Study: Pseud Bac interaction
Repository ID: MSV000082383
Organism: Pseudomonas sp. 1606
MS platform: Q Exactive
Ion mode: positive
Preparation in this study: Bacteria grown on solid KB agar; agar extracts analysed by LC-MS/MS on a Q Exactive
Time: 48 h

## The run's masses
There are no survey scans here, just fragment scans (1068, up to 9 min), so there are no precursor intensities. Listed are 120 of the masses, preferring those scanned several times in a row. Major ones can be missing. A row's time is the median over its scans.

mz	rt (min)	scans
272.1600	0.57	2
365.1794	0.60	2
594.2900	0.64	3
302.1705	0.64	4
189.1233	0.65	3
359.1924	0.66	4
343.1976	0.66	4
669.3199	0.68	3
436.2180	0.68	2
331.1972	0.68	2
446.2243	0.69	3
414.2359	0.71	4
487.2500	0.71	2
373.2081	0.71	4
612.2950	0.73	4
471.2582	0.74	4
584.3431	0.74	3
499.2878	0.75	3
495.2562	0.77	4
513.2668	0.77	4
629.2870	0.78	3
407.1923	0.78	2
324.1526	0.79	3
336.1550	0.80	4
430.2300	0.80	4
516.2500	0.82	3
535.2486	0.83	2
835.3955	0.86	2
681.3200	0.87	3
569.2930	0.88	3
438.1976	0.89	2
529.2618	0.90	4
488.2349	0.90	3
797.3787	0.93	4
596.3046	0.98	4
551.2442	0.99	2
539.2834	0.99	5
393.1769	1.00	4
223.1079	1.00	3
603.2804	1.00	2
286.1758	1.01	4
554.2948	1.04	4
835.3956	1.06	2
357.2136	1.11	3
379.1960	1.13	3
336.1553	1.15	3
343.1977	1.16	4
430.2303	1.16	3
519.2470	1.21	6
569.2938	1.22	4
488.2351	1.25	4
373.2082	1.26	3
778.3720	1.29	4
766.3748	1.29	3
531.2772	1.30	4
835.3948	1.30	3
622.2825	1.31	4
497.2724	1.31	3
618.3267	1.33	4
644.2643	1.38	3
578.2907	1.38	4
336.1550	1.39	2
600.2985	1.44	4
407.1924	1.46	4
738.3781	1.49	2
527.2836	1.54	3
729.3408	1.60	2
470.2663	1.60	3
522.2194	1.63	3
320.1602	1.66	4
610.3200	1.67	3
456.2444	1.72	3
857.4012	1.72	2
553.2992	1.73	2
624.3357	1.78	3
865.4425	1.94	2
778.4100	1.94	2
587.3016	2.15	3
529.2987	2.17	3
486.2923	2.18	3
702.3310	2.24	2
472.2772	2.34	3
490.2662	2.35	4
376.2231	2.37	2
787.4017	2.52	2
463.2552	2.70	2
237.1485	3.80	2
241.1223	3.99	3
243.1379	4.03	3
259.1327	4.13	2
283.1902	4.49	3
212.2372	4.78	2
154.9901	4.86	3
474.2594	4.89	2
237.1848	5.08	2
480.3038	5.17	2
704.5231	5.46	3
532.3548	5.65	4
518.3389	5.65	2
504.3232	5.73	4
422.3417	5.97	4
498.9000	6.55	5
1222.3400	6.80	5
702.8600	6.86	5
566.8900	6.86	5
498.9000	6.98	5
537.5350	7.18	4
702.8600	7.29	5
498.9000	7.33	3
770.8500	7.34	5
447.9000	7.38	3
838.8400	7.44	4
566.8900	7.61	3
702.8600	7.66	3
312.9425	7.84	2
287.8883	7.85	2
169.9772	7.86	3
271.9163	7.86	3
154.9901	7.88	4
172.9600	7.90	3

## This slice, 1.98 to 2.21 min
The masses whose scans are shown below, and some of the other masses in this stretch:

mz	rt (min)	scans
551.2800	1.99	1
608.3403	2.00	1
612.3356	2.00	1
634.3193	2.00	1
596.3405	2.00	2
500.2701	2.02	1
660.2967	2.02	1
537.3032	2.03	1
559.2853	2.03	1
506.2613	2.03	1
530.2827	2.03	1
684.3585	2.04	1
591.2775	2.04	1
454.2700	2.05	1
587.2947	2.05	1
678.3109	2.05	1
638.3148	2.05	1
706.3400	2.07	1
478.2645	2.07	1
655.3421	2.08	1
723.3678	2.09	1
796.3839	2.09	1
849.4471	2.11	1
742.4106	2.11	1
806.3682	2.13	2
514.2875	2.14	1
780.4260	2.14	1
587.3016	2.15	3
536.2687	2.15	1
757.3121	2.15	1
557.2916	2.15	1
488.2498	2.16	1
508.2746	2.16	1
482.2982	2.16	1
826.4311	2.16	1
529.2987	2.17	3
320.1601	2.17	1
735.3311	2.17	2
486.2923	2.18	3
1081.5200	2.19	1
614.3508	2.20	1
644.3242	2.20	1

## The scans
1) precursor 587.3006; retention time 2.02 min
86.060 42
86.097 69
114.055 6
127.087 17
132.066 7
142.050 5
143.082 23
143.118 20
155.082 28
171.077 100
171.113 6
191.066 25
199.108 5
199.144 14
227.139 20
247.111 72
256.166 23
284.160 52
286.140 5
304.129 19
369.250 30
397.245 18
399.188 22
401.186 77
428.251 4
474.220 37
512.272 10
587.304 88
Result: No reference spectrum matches. Ranked ion formulas (unconfirmed): C29H43N6O5S+ 0.24. Small ions: 171.113 C8H15N2O2+, 171.077 C7H11N2O3+, 155.082 C7H11N2O2+, 143.118 C7H15N2O+, 143.082 C6H11N2O2+, 132.066 C5H10NO3+, 127.087 C6H11N2O+, 114.055 C5H8NO2+, 86.097 C5H12N+, 86.060 C4H8NO+. Commonly read as 86.097 (leucine or isoleucine immonium), though other structures fit.

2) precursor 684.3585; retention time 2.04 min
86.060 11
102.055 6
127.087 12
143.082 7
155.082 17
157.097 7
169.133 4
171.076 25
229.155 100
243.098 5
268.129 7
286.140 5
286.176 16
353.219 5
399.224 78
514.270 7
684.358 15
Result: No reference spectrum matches. No confident formula. Small ions: 171.076 C7H11N2O3+, 157.097 C7H13N2O2+, 155.082 C7H11N2O2+, 143.082 C6H11N2O2+, 127.087 C6H11N2O+, 102.055 C4H8NO2+, 86.060 C4H8NO+.

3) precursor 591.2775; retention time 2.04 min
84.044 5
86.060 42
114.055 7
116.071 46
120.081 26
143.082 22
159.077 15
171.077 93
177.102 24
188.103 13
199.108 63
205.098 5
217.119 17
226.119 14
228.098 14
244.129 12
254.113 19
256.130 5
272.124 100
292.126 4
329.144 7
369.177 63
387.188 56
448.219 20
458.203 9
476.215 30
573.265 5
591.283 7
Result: C27H39N6O9+; most likely C27H38N6O9 as [M+H]+. No structure assigned. Confidence 0.93.
Annotated peaks: 591.283 = C27H39N6O9+ precursor | 573.265 = C27H37N6O8+ loss of H2O | 476.215 = C22H30N5O7+ loss of C5H9NO2 | 458.203 = C22H28N5O6+ loss of C5H11NO3 | 448.219 = C21H30N5O6+ loss of C6H9NO3 | 387.188 = C16H27N4O7+ | 369.177 = C16H25N4O6+ | 329.144 = C13H21N4O6+ | 292.126 = C9H18N5O6+ | 272.124 = C11H18N3O5+ | 256.130 = C11H18N3O4+ | 254.113 = C11H16N3O4+ | 244.129 = C10H18N3O4+ | 228.098 = C9H14N3O4+ | 226.119 = C10H16N3O3+ | 217.119 = C9H17N2O4+ | 205.098 = C11H13N2O2+ | 199.108 = C9H15N2O3+ | 188.103 = C7H14N3O3+ | 177.102 = C10H13N2O+ | 171.077 = C7H11N2O3+ | 159.077 = C6H11N2O3+ | 143.082 = C6H11N2O2+ | 120.081 = C8H10N+ | 116.071 = C5H10NO2+ | 114.055 = C5H8NO2+ | 86.060 = C4H8NO+ | 84.044 = C4H6NO+

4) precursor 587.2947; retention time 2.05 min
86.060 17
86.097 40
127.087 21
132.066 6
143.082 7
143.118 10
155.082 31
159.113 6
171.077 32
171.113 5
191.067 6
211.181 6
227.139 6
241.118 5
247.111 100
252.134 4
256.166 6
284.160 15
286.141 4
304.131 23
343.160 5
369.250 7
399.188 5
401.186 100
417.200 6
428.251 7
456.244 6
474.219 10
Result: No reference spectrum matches. No confident formula. Small ions: 171.077 C7H11N2O3+, 159.113 C7H15N2O2+, 155.082 C7H11N2O2+, 143.118 C7H15N2O+, 143.082 C6H11N2O2+, 132.066 C5H10NO3+, 127.087 C6H11N2O+, 86.097 C5H12N+, 86.060 C4H8NO+. Commonly read as 86.097 (leucine or isoleucine immonium), though other structures fit.

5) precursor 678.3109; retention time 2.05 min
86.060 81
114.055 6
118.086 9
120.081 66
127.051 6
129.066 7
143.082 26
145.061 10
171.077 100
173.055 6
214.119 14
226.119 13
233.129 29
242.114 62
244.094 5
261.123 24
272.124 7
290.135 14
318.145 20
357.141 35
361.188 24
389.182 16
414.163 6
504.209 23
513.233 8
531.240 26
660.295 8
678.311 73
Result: C30H44N7O11+; most likely C30H43N7O11 as [M+H]+. No structure assigned. Confidence 0.89. Class: Polypeptides.
Annotated peaks: 678.311 = C30H44N7O11+ precursor | 531.240 = C21H35N6O10+ loss of C9H9NO | 504.209 = C23H30N5O8+ loss of C7H14N2O3 | 361.188 = C18H25N4O4+ | 357.141 = C14H21N4O7+ | 318.145 = C16H20N3O4+ | 290.135 = C11H20N3O6+ | 272.124 = C11H18N3O5+ | 261.123 = C14H17N2O3+ | 244.094 = C10H10N7O+ | 242.114 = C10H16N3O4+ | 233.129 = C13H17N2O2+ | 226.119 = C10H16N3O3+ | 214.119 = C9H16N3O3+ | 173.055 = C6H9N2O4+ | 171.077 = C7H11N2O3+ | 145.061 = C5H9N2O3+ | 143.082 = C6H11N2O2+ | 129.066 = C5H9N2O2+ | 127.051 = C5H7N2O2+ | 120.081 = C8H10N+ | 118.086 = C5H12NO2+ | 114.055 = C5H8NO2+ | 86.060 = C4H8NO+

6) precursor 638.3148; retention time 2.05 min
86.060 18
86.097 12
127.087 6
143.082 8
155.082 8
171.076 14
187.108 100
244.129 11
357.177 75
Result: C28H44N7O10+; most likely C28H43N7O10 as [M+H]+. No structure assigned. Confidence 0.86.
Annotated peaks: 357.177 = C15H25N4O6+ | 244.129 = C10H18N3O4+ | 187.108 = C8H15N2O3+ | 171.076 = C7H11N2O3+ | 155.082 = C7H11N2O2+ | 143.082 = C6H11N2O2+ | 127.087 = C6H11N2O+ | 86.097 = C5H12N+ | 86.060 = C4H8NO+

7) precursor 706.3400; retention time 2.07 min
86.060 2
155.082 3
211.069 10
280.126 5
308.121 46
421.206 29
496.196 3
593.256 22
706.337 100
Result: Best ion formula, uncertain: C32H48N7O11+. Another ion of the same compound would help confirm this. Confidence 0.66.
Annotated peaks: 706.337 = C32H48N7O11+ precursor | 593.256 = C26H37N6O10+ loss of C6H11NO | 496.196 = C27H30NO8+ | 421.206 = C19H33O10+ | 155.082 = C7H11N2O2+ | 86.060 = C4H8NO+

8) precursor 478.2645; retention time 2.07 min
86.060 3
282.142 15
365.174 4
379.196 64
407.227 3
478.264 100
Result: C21H37N5NaO6+; most likely C21H37N5O6 as [M+Na]+. No structure assigned. Confidence 0.95.
Annotated peaks: 478.264 = C21H37N5NaO6+ precursor | 407.227 = C18H32N4NaO5+ loss of C3H5NO | 379.196 = C16H28N4NaO5+ loss of C5H9NO | 282.142 = C11H21N3NaO4+ loss of C10H16N2O2 | 86.060 = C4H8NO+

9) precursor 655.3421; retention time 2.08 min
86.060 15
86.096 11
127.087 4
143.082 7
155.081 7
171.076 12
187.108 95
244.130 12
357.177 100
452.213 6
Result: Appears at about the same time as scan 6, and together they fit one molecule, C28H43N7O10, as [M+H]+ there and [M+NH4]+ here. That would make the ion C28H47N8O10+.
Annotated peaks: 187.108 = C8H15N2O3+ | 171.076 = C7H11N2O3+ | 155.081 = C7H11N2O2+ | 143.082 = C6H11N2O2+ | 127.087 = C6H11N2O+ | 86.096 = C5H12N+ | 86.060 = C4H8NO+

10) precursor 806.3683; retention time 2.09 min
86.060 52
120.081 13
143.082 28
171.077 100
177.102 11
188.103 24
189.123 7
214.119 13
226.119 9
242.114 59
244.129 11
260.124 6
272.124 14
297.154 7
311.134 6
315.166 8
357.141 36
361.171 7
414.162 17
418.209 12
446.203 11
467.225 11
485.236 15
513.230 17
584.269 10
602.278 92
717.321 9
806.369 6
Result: C35H52N9O13+; most likely C35H51N9O13 as [M+H]+. No structure assigned. Confidence 0.78.
Structure candidates for C35H51N9O13 [M+H]+, most likely first: 14% CC(NC(=O)C(NC(=O)CNC(=O)C(CC(=O)O)NC(=O)C(C)NC(=O)CNC(=O)C1CC(O)CN1C(=O)C(Cc1ccccc1)NC(=O)CN)C(C)C)C(=O)O (in silico) | 86% not listed
Annotated peaks: 806.369 = C35H52N9O13+ precursor | 717.321 = C32H45N8O11+ loss of C3H7NO2 | 602.278 = C24H40N7O11+ | 297.154 = C12H25O8+ | 272.124 = C11H18N3O5+ | 260.124 = C10H18N3O5+ | 244.129 = C10H18N3O4+ | 242.114 = C10H16N3O4+ | 226.119 = C10H16N3O3+ | 214.119 = C9H16N3O3+ | 189.123 = C8H17N2O3+ | 188.103 = C7H14N3O3+ | 177.102 = C10H13N2O+ | 171.077 = C7H11N2O3+ | 143.082 = C6H11N2O2+ | 120.081 = C8H10N+ | 86.060 = C4H8NO+

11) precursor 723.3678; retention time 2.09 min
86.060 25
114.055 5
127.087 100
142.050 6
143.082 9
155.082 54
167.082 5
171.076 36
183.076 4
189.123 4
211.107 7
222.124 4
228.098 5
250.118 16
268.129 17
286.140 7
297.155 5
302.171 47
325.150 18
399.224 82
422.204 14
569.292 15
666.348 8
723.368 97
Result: C32H51N8O11+; most likely C32H50N8O11 as [M+H]+. No structure assigned. This scan alone may not settle the call. Confidence 0.73.
Structure candidates for C32H50N8O11 [M+H]+, most likely first: 10% CC(C)CC(NC(=O)CNC(=O)C1CC(O)CN1C(=O)C1CCCN1C(=O)CNC(=O)C1CC(O)CN1C(=O)C1CCCN1C(=O)CN)C(=O)O (in silico) | 90% not listed
Annotated peaks: 723.368 = C32H51N8O11+ precursor | 569.292 = C25H41N6O9+ loss of C7H10N2O2 | 422.204 = C19H28N5O6+ | 302.171 = C13H24N3O5+ | 268.129 = C12H18N3O4+ | 250.118 = C12H16N3O3+ | 222.124 = C11H16N3O2+ | 211.107 = C10H15N2O3+ | 189.123 = C8H17N2O3+ | 183.076 = C8H11N2O3+ | 171.076 = C7H11N2O3+ | 167.082 = C8H11N2O2+ | 155.082 = C7H11N2O2+ | 143.082 = C6H11N2O2+ | 142.050 = C6H8NO3+ | 127.087 = C6H11N2O+ | 114.055 = C5H8NO2+ | 86.060 = C4H8NO+

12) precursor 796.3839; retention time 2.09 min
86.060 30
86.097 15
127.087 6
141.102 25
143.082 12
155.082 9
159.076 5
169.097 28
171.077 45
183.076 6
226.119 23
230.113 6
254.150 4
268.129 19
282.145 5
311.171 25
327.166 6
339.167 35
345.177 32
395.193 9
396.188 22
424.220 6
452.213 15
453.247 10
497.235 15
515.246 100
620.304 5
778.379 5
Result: Best ion formula, uncertain: C34H54N9O13+. Confidence 0.67.
Annotated peaks: 453.247 = C24H37O8+ | 345.177 = C14H25N4O6+ | 282.145 = C13H20N3O4+ | 268.129 = C12H18N3O4+ | 254.150 = C12H20N3O3+ | 230.113 = C9H16N3O4+ | 226.119 = C10H16N3O3+ | 183.076 = C8H11N2O3+ | 171.077 = C7H11N2O3+ | 169.097 = C8H13N2O2+ | 159.076 = C6H11N2O3+ | 155.082 = C7H11N2O2+ | 143.082 = C6H11N2O2+ | 141.102 = C7H13N2O+ | 127.087 = C6H11N2O+ | 86.097 = C5H12N+ | 86.060 = C4H8NO+

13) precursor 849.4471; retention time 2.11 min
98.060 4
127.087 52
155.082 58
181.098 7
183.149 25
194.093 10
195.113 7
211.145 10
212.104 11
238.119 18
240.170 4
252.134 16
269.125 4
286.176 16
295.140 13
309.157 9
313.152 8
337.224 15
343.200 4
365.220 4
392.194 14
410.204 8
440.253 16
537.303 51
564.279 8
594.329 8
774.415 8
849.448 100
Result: Best ion formula, uncertain: C38H61N10O12+. Another ion of the same compound would help confirm this. Confidence 0.53.
Annotated peaks: 849.448 = C38H61N10O12+ precursor | 774.415 = C36H56N9O10+ loss of C2H5NO2 | 440.253 = C21H30N9O2+ | 365.220 = C19H25N8+ | 343.200 = C16H23N8O+ | 337.224 = C17H29N4O3+ | 313.152 = C14H17N8O+ | 309.157 = C15H17N8+ | 295.140 = C13H19N4O4+ | 286.176 = C13H24N3O4+ | 252.134 = C12H18N3O3+ | 240.170 = C12H22N3O2+ | 238.119 = C11H16N3O3+ | 212.104 = C9H14N3O3+ | 195.113 = C10H15N2O2+ | 194.093 = C9H12N3O2+ | 183.149 = C10H19N2O+ | 181.098 = C9H13N2O2+ | 155.082 = C7H11N2O2+ | 127.087 = C6H11N2O+ | 98.060 = C5H8NO+

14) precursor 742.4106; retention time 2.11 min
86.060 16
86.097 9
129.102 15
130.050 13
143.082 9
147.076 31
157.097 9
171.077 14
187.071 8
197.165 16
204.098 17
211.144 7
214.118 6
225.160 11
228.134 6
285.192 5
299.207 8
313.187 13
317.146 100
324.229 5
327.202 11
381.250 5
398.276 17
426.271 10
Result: Best ion formula, uncertain: C32H56N9O11+. Confidence 0.78.
Annotated peaks: 324.229 = C17H30N3O3+ | 317.146 = C12H21N4O6+ | 299.207 = C14H27N4O3+ | 285.192 = C13H25N4O3+ | 228.134 = C10H18N3O3+ | 225.160 = C12H21N2O2+ | 214.118 = C9H16N3O3+ | 211.144 = C11H19N2O2+ | 204.098 = C7H14N3O4+ | 197.165 = C11H21N2O+ | 187.071 = C7H11N2O4+ | 171.077 = C7H11N2O3+ | 157.097 = C7H13N2O2+ | 147.076 = C5H11N2O3+ | 143.082 = C6H11N2O2+ | 130.050 = C5H8NO3+ | 129.102 = C6H13N2O+ | 86.097 = C5H12N+ | 86.060 = C4H8NO+

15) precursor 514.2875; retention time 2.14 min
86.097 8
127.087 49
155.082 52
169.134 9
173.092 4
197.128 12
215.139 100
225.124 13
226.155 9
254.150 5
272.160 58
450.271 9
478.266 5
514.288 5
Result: C23H40N5O8+; most likely C23H39N5O8 as [M+H]+. No structure assigned. Confidence 0.94. Class: Polypeptides.
Structure candidates for C23H39N5O8 [M+H]+, most likely first: 11% CC(C)CC(NC(=O)C(N)CCC(=O)O)C(=O)NCC(=O)N1CCCC1C(=O)NC(C(=O)O)C(C)C (in silico) | 3% CCC(C)C(NC(=O)C(N)CCC(=O)O)C(=O)NCC(=O)N1CCCC1C(=O)NC(C(=O)O)C(C)C (in silico) | 86% not listed
Annotated peaks: 514.288 = C23H40N5O8+ precursor | 478.266 = C23H36N5O6+ loss of 2 H2O | 450.271 = C22H36N5O5+ loss of CH2O2 + H2O | 272.160 = C12H22N3O4+ | 254.150 = C12H20N3O3+ | 226.155 = C11H20N3O2+ | 225.124 = C11H17N2O3+ | 215.139 = C10H19N2O3+ | 197.128 = C10H17N2O2+ | 173.092 = C7H13N2O3+ | 169.134 = C9H17N2O+ | 155.082 = C7H11N2O2+ | 127.087 = C6H11N2O+ | 86.097 = C5H12N+

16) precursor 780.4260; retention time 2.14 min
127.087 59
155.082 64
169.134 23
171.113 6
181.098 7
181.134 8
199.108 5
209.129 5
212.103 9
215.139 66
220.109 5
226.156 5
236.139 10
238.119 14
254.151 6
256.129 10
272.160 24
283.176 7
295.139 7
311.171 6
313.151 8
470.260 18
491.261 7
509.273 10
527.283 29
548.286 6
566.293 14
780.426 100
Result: C35H58N9O11+; most likely C35H57N9O11 as [M+H]+. No structure assigned. Confidence 0.78.
Structure candidates for C35H57N9O11 [M+H]+, most likely first: 21% CC(C)C(NC(=O)C1CCCN1C(=O)CNC(=O)C(NC(=O)C1CCCN1C(=O)CNC(=O)C(NC(=O)C1CCCN1C(=O)CN)C(C)C)C(C)O)C(=O)O (in silico) | 79% not listed
Annotated peaks: 780.426 = C35H58N9O11+ precursor | 566.293 = C25H40N7O8+ | 548.286 = C29H42NO9+ | 527.283 = C23H39N6O8+ | 272.160 = C12H22N3O4+ | 256.129 = C11H18N3O4+ | 254.151 = C12H20N3O3+ | 238.119 = C11H16N3O3+ | 236.139 = C12H18N3O2+ | 226.156 = C11H20N3O2+ | 215.139 = C10H19N2O3+ | 212.103 = C9H14N3O3+ | 209.129 = C11H17N2O2+ | 199.108 = C9H15N2O3+ | 181.134 = C10H17N2O+ | 181.098 = C9H13N2O2+ | 171.113 = C8H15N2O2+ | 169.134 = C9H17N2O+ | 155.082 = C7H11N2O2+ | 127.087 = C6H11N2O+

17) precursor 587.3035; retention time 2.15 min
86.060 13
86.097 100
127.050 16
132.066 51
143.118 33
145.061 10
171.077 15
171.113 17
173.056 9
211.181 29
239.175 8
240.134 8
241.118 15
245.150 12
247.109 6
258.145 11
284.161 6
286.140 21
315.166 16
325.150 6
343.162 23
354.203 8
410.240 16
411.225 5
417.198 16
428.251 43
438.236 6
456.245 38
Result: C25H43N6O10+; most likely C25H42N6O10 as [M+H]+. No structure assigned. Confidence 1.00.
Annotated peaks: 456.245 = C20H34N5O7+ loss of C5H9NO3 | 417.198 = C17H29N4O8+ loss of C8H14N2O2 | 410.240 = C19H32N5O5+ loss of C6H11NO5 | 354.203 = C17H28N3O5+ | 343.162 = C14H23N4O6+ | 286.140 = C12H20N3O5+ | 284.161 = C13H22N3O4+ | 258.145 = C11H20N3O4+ | 245.150 = C11H21N2O4+ | 241.118 = C11H17N2O4+ | 240.134 = C11H18N3O3+ | 239.175 = C13H23N2O2+ | 211.181 = C12H23N2O+ | 171.113 = C8H15N2O2+ | 171.077 = C7H11N2O3+ | 145.061 = C5H9N2O3+ | 143.118 = C7H15N2O+ | 132.066 = C5H10NO3+ | 127.050 = C5H7N2O2+ | 86.097 = C5H12N+ | 86.060 = C4H8NO+

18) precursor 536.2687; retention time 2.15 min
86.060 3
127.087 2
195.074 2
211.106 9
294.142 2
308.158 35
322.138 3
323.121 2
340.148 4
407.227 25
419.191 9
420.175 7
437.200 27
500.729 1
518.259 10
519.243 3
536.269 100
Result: Comes out with scan 15, and the two masses fit one molecule, C23H39N5O8, as [M+H]+ there and [M+Na]+ here. The ion is then C23H39N5NaO8+.
Annotated peaks: 536.269 = C23H39N5NaO8+ precursor | 519.243 = C23H36N4NaO8+ loss of NH3 | 518.259 = C23H37N5NaO7+ loss of H2O | 437.200 = C18H30N4NaO7+ loss of C5H9NO | 420.175 = C18H27N3NaO7+ loss of C5H12N2O | 419.191 = C18H28N4NaO6+ loss of C5H11NO2 | 407.227 = C18H32N4NaO5+ loss of C5H7NO3 | 340.148 = C13H23N3NaO6+ loss of C10H16N2O2 | 323.121 = C13H20N2NaO6+ | 322.138 = C13H21N3NaO5+ | 308.158 = C13H23N3NaO4+ | 211.106 = C8H16N2NaO3+ | 195.074 = C7H12N2NaO3+ | 127.087 = C6H11N2O+ | 86.060 = C4H8NO+

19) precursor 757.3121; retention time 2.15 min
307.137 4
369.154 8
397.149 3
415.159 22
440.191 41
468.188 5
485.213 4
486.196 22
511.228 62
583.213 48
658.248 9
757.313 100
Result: Best ion formula, uncertain: C32H46N8NaO12+. Confidence 0.51.

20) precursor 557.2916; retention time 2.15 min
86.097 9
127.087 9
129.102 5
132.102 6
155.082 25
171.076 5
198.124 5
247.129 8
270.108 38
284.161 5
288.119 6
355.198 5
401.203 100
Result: C24H41N6O9+; most likely C24H40N6O9 as [M+H]+. No structure assigned. Confidence 0.98. Class: Carboxylic acids and derivatives.
Annotated peaks: 401.203 = C17H29N4O7+ loss of C7H12N2O2 | 288.119 = C11H18N3O6+ | 284.161 = C13H22N3O4+ | 270.108 = C11H16N3O5+ | 247.129 = C10H19N2O5+ | 198.124 = C9H16N3O2+ | 171.076 = C7H11N2O3+ | 155.082 = C7H11N2O2+ | 132.102 = C6H14NO2+ | 129.102 = C6H13N2O+ | 127.087 = C6H11N2O+ | 86.097 = C5H12N+

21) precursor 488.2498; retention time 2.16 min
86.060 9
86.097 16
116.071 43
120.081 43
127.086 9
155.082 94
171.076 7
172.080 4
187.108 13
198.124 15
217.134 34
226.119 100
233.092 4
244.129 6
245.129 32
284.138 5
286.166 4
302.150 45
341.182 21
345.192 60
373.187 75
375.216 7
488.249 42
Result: C24H34N5O6+; most likely C24H33N5O6 as [M+H]+. No structure assigned. Confidence 1.00. Class: Polypeptides.
Structure candidates for C24H33N5O6 [M+H]+, most likely first: 16% CC(NC(=O)CNC(=O)C1CCCN1C(=O)C(N)Cc1ccccc1)C(=O)N1CCCC1C(=O)O (in silico) | 84% not listed
Annotated peaks: 488.249 = C24H34N5O6+ precursor | 373.187 = C19H25N4O4+ loss of C5H9NO2 | 345.192 = C18H25N4O3+ loss of C6H9NO3 | 341.182 = C15H25N4O5+ loss of C9H9NO | 302.150 = C16H20N3O3+ loss of C8H14N2O3 | 245.129 = C14H17N2O2+ | 244.129 = C10H18N3O4+ | 233.092 = C12H13N2O3+ | 226.119 = C10H16N3O3+ | 217.134 = C13H17N2O+ | 198.124 = C9H16N3O2+ | 187.108 = C8H15N2O3+ | 171.076 = C7H11N2O3+ | 155.082 = C7H11N2O2+ | 127.086 = C6H11N2O+ | 120.081 = C8H10N+ | 116.071 = C5H10NO2+ | 86.097 = C5H12N+ | 86.060 = C4H8NO+

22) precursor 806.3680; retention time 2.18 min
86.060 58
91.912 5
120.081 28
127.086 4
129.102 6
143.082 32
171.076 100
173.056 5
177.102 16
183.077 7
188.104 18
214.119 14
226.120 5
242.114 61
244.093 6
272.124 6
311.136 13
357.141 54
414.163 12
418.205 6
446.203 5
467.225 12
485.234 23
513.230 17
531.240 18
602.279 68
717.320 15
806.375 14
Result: C35H52N9O13+; most likely C35H51N9O13 as [M+H]+. No structure assigned. Confidence 0.77.
Structure candidates for C35H51N9O13 [M+H]+, most likely first: 14% CC(NC(=O)C(NC(=O)CNC(=O)C(CC(=O)O)NC(=O)C(C)NC(=O)CNC(=O)C1CC(O)CN1C(=O)C(Cc1ccccc1)NC(=O)CN)C(C)C)C(=O)O (in silico) | 86% not listed
Annotated peaks: 806.375 = C35H52N9O13+ precursor | 717.320 = C32H45N8O11+ loss of C3H7NO2 | 418.205 = C15H28N7O7+ | 272.124 = C11H18N3O5+ | 244.093 = C9H14N3O5+ | 242.114 = C10H16N3O4+ | 214.119 = C9H16N3O3+ | 188.104 = C7H14N3O3+ | 183.077 = C8H11N2O3+ | 177.102 = C10H13N2O+ | 173.056 = C6H9N2O4+ | 171.076 = C7H11N2O3+ | 143.082 = C6H11N2O2+ | 129.102 = C6H13N2O+ | 127.086 = C6H11N2O+ | 120.081 = C8H10N+ | 86.060 = C4H8NO+

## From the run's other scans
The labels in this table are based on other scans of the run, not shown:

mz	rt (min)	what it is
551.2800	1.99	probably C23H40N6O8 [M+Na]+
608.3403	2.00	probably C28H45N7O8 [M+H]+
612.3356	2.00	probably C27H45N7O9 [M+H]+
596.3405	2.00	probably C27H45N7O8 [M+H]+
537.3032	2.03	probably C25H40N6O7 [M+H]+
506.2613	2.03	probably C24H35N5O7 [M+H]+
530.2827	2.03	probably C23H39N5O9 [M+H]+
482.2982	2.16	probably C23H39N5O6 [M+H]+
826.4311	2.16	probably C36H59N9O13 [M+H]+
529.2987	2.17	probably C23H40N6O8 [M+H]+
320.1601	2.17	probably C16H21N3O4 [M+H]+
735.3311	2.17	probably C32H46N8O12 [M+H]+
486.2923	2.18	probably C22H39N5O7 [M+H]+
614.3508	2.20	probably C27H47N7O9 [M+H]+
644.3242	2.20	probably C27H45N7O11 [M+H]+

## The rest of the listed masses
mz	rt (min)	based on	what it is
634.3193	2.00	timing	probably [M+Na]+ of the molecule that gives 612.3356 (C27H45N7O9)
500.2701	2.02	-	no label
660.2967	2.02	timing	probably [M+Na]+ of the molecule that gives 638.3148 (C28H43N7O10)
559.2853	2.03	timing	probably [M+Na]+ of the molecule that gives 537.3032 (C25H40N6O7)
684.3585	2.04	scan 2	no label
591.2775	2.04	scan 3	probably C27H38N6O9 [M+H]+
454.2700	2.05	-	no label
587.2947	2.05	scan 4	no label
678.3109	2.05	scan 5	probably C30H43N7O11 [M+H]+
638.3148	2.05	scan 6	probably C28H43N7O10 [M+H]+
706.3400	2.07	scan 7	tentatively C32H48N7O11+
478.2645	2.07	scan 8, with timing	probably C21H37N5O6 [M+Na]+, though it may just be [M+H-2H2O]+ of the molecule that gives 514.2875 (C23H39N5O8)
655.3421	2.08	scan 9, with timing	probably [M+NH4]+ of the molecule that gives 638.3148 (C28H43N7O10)
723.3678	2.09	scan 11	probably C32H50N8O11 [M+H]+
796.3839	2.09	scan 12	tentatively C34H54N9O13+
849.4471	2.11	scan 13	tentatively C38H61N10O12+
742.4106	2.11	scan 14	tentatively C32H56N9O11+
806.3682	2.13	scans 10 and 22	probably C35H51N9O13 [M+H]+
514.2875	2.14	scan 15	probably C23H39N5O8 [M+H]+
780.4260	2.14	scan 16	probably C35H57N9O11 [M+H]+
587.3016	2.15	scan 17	probably C25H42N6O10 [M+H]+
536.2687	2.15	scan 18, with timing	probably [M+Na]+ of the molecule that gives 514.2875 (C23H39N5O8)
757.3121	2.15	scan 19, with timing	probably [M+Na]+ of the molecule that gives 735.3311 (C32H46N8O12)
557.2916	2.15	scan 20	probably C24H40N6O9 [M+H]+
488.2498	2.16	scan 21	probably C24H33N5O6 [M+H]+
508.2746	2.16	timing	probably [M+Na]+ of the molecule that gives 486.2923 (C22H39N5O7)
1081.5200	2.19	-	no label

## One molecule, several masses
- At 2.00 min, 2 masses probably come from one molecule, C27H45N7O9: 612.3356 [M+H]+ and 634.3193 [M+Na]+.
- At 2.03 min, 2 masses probably come from one molecule, C25H40N6O7: 537.3032 [M+H]+ and 559.2853 [M+Na]+.
- At 2.05 min, 3 masses probably come from one molecule, C28H43N7O10: 638.3148 [M+H]+, 660.2967 [M+Na]+ and 655.3421 [M+NH4]+.
- At 2.14 min, 2 masses probably come from one molecule, C23H39N5O8: 514.2875 [M+H]+ and 536.2687 [M+Na]+.
- At 2.17 min, 2 masses probably come from one molecule, C32H46N8O12: 735.3311 [M+H]+ and 757.3121 [M+Na]+.
- At 2.18 min, 2 masses probably come from one molecule, C22H39N5O7: 486.2923 [M+H]+ and 508.2746 [M+Na]+.